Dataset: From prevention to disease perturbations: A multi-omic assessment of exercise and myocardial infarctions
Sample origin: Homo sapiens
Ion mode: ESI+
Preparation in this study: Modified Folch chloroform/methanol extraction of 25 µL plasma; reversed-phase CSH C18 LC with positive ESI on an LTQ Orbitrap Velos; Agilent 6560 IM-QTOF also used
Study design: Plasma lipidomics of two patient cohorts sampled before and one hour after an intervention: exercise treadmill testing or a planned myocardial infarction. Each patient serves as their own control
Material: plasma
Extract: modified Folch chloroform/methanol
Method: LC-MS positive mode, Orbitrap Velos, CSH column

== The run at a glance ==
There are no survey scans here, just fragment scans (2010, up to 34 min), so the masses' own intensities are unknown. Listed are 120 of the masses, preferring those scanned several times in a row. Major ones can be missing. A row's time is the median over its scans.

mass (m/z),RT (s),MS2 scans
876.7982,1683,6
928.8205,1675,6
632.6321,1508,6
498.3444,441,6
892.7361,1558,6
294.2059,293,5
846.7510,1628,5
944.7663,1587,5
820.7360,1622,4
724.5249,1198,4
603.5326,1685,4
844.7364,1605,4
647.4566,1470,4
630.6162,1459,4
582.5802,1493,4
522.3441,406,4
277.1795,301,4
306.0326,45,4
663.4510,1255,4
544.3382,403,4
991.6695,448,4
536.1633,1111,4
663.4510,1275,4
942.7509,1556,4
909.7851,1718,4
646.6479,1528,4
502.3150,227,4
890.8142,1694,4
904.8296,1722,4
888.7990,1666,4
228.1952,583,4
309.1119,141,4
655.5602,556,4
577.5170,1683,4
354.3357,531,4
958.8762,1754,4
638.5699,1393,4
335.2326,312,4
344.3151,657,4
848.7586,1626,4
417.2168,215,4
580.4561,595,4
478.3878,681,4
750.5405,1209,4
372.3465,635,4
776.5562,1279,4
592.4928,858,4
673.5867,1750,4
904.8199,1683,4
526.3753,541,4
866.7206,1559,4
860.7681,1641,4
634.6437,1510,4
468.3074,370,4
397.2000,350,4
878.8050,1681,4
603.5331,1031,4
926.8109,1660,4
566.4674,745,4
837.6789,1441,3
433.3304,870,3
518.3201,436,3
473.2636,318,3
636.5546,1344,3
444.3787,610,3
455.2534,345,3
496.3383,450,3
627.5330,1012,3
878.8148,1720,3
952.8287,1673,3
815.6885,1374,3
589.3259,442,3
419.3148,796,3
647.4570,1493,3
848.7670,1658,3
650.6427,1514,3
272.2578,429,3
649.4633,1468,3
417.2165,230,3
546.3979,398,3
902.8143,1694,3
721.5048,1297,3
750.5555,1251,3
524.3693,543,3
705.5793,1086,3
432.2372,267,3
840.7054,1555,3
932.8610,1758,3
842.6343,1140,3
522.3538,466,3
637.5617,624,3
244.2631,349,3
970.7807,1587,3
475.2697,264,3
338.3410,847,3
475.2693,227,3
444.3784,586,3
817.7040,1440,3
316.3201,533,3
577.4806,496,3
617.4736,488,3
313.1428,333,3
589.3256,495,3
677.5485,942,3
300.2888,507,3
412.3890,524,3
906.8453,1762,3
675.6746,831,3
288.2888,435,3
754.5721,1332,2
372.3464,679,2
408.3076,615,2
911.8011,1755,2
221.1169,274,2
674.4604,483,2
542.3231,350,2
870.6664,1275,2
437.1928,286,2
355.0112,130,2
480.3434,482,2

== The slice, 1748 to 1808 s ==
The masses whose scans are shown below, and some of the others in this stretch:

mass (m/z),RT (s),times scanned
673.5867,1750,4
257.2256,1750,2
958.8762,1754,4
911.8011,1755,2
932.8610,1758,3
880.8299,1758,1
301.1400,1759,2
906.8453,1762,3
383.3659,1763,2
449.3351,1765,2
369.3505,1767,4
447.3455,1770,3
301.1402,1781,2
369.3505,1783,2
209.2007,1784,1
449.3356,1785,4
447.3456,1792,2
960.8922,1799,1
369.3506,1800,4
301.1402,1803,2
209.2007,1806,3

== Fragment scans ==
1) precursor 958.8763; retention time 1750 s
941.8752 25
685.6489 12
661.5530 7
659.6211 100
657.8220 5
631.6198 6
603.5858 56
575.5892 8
Best ion formula, uncertain: C61H116NO6+. This scan alone may not settle the call.
Peak formulas, by exact mass:
- 659.6211 C43H81NO3+•
- 685.6489 C46H85O3+
- 941.8752 C61H115NO5+•

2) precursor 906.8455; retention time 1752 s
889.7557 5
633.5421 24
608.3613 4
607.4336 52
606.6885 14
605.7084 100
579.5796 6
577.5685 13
Best ion formula, uncertain: C57H112NO6+.

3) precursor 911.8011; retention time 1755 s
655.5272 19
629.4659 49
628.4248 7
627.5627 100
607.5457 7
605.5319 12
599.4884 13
Ion formula C57H108NaO6+; adduct and structure open. This scan alone may not settle the call.

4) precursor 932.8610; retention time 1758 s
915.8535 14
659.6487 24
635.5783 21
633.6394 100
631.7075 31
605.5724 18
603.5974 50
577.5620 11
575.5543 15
Best ion formula, uncertain: C59H114NO6+.

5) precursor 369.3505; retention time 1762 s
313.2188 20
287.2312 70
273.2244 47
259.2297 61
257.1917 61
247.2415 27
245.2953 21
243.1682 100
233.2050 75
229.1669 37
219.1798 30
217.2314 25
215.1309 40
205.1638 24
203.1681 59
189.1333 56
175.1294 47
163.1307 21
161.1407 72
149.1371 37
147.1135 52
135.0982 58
Best ion formula, uncertain: C27H45+. This scan alone may not settle the call. Much of the strong signal is not assigned to this ion.

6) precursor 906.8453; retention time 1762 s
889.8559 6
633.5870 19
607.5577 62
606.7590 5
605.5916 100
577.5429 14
Ion formula C57H112NO6+; adduct and structure open. This scan alone may not settle the call.

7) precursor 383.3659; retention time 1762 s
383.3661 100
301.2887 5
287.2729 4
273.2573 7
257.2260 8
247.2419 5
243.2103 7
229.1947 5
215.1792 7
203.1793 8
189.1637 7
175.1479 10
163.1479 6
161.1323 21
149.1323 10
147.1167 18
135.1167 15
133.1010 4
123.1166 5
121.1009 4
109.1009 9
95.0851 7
Ion formula C28H47+; adduct and structure open.
Peak formulas, by exact mass:
- 95.0851 C7H11+
- 109.1009 C8H13+
- 121.1009 C9H13+
- 123.1166 C9H15+
- 133.1010 C10H13+
- 135.1167 C10H15+
- 147.1167 C11H15+
- 149.1323 C11H17+
- 161.1323 C12H17+
- 163.1479 C12H19+
- 175.1479 C13H19+
- 189.1637 C14H21+ (C14H26 lost)
- 203.1793 C15H23+ (C13H24 lost)
- 215.1792 C16H23+ (C12H24 lost)
- 229.1947 C17H25+ (C11H22 lost)
- 243.2103 C18H27+ (C10H20 lost)
- 247.2419 C18H31+ (C10H16 lost)
- 257.2260 C19H29+ (C9H18 lost)
- 273.2573 C20H33+ (C8H14 lost)
- 287.2729 C21H35+ (C7H12 lost)
- 301.2887 C22H37+ (C6H10 lost)
- 383.3661 C28H47+ (precursor)

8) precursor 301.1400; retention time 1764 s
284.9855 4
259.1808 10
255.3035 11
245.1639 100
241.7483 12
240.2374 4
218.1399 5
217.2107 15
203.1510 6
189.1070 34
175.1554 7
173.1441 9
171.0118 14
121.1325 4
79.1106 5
Best ion formula, uncertain: C16H22NaO4+. This scan alone may not settle the call.

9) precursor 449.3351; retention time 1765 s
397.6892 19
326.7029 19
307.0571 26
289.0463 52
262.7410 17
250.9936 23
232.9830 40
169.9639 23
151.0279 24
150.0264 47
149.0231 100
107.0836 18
Best ion formula, uncertain: C26H45N2O4+. This scan alone may not settle the call.

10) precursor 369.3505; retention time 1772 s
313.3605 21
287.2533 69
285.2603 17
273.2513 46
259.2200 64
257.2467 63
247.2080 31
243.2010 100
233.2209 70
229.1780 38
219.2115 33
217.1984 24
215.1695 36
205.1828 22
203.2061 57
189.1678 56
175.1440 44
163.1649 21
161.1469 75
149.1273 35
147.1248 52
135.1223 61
Best ion formula, uncertain: C27H45+. This scan alone may not settle the call. Much of the strong signal is not assigned to this ion.

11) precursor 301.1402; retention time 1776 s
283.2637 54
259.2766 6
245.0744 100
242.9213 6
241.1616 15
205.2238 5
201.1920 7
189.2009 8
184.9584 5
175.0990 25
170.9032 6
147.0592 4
Best ion formula, uncertain: C16H22NaO4+. This scan alone may not settle the call.

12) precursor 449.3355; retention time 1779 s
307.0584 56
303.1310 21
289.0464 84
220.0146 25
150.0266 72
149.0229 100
Best ion formula, uncertain: C26H45N2O4+. This scan alone may not settle the call.

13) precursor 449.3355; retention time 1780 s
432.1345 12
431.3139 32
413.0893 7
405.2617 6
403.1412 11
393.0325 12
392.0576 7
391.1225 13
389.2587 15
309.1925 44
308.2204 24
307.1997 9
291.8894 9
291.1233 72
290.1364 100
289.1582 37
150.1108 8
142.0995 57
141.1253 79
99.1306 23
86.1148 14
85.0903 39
Best ion formula, uncertain: C26H45N2O4+. This scan alone may not settle the call. Much of the strong signal is not assigned to this ion.

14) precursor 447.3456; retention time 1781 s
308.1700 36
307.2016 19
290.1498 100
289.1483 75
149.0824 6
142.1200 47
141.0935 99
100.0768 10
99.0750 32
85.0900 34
Best ion formula, uncertain: C28H47O4+. This scan alone may not settle the call. Much of the strong signal is not assigned to this ion.

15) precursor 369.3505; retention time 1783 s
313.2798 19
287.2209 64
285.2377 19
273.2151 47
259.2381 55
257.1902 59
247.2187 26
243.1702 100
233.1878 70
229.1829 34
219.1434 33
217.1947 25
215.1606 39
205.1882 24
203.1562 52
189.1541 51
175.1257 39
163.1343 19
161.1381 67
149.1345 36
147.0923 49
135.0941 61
Ion formula C27H45+; adduct and structure open. This scan alone may not settle the call. Much of the strong signal is not assigned to this ion.

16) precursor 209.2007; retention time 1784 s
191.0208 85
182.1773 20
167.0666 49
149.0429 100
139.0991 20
Ion formula C13H25N2+; adduct and structure open. This scan alone may not settle the call. Much of the strong signal is not assigned to this ion.

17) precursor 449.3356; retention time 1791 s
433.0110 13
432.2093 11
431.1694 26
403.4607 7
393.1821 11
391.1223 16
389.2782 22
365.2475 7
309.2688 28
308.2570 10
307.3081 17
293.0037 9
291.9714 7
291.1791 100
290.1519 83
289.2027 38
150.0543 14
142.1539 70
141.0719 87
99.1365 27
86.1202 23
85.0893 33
Best ion formula, uncertain: C26H45N2O4+. This scan alone may not settle the call. Much of the strong signal is not assigned to this ion.

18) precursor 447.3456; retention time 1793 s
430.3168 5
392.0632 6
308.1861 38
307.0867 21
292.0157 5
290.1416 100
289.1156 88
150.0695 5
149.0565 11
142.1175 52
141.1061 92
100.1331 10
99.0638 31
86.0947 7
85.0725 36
Best ion formula, uncertain: C28H47O4+. This scan alone may not settle the call. Much of the strong signal is not assigned to this ion.

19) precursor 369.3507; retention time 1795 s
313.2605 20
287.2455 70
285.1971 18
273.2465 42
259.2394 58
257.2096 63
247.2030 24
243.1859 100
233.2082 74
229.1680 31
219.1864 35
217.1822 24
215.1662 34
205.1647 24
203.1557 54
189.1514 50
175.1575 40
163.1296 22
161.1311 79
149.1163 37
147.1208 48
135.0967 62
Best ion formula, uncertain: C27H45+. This scan alone may not settle the call. Much of the strong signal is not assigned to this ion.

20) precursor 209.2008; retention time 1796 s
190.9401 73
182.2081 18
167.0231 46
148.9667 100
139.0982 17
Ion formula C13H25N2+; adduct and structure open. This scan alone may not settle the call. Much of the strong signal is not assigned to this ion.

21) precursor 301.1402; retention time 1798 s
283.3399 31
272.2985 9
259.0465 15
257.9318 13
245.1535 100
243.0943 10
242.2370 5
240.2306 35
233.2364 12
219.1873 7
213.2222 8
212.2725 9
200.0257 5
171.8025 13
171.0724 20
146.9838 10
Best ion formula, uncertain: C16H22NaO4+. This scan alone may not settle the call.

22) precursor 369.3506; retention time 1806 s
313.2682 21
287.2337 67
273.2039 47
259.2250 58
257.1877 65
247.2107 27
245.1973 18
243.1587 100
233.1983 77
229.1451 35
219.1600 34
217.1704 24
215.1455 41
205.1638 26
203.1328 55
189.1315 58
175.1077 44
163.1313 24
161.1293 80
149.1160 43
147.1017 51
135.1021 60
Best ion formula, uncertain: C27H45+. This scan alone may not settle the call. Much of the strong signal is not assigned to this ion.

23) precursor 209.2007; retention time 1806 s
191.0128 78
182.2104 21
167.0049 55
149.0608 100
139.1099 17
Ion formula C13H25N2+; adduct and structure open. This scan alone may not settle the call. Much of the strong signal is not assigned to this ion.

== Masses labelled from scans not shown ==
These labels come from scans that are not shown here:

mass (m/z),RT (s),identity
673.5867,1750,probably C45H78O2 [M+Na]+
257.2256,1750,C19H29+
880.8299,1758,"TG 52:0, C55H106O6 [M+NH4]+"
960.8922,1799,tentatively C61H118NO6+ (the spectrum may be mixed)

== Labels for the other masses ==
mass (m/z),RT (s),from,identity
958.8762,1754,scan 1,tentatively C61H116NO6+
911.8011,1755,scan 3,probably C57H108NaO6+
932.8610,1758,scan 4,tentatively C59H114NO6+
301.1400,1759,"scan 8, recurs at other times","tentatively C16H22NaO4+ (perhaps background, or a peak's tail)"
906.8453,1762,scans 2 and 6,tentatively C57H112NO6+
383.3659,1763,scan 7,C28H47+
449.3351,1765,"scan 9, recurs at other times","tentatively C26H45N2O4+ (perhaps background, or a peak's tail)"
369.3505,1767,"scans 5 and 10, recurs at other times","tentatively C27H45+ (the spectrum may be mixed) (perhaps background, or a peak's tail)"
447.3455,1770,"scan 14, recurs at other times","tentatively C28H47O4+ (the spectrum may be mixed) (perhaps background, or a peak's tail)"
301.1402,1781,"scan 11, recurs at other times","tentatively C16H22NaO4+ (perhaps background, or a peak's tail)"
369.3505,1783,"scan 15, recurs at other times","probably C27H45+ (the spectrum may be mixed) (perhaps background, or a peak's tail)"
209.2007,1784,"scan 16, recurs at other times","probably C13H25N2+ (the spectrum may be mixed) (perhaps background, or a peak's tail)"
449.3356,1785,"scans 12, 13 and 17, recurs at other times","tentatively C26H45N2O4+ (perhaps background, or a peak's tail)"
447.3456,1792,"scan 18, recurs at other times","tentatively C28H47O4+ (the spectrum may be mixed) (perhaps background, or a peak's tail)"
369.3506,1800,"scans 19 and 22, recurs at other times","tentatively C27H45+ (the spectrum may be mixed) (perhaps background, or a peak's tail)"
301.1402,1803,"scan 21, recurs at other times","tentatively C16H22NaO4+ (perhaps background, or a peak's tail)"
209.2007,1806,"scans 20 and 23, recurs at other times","probably C13H25N2+ (the spectrum may be mixed) (perhaps background, or a peak's tail)"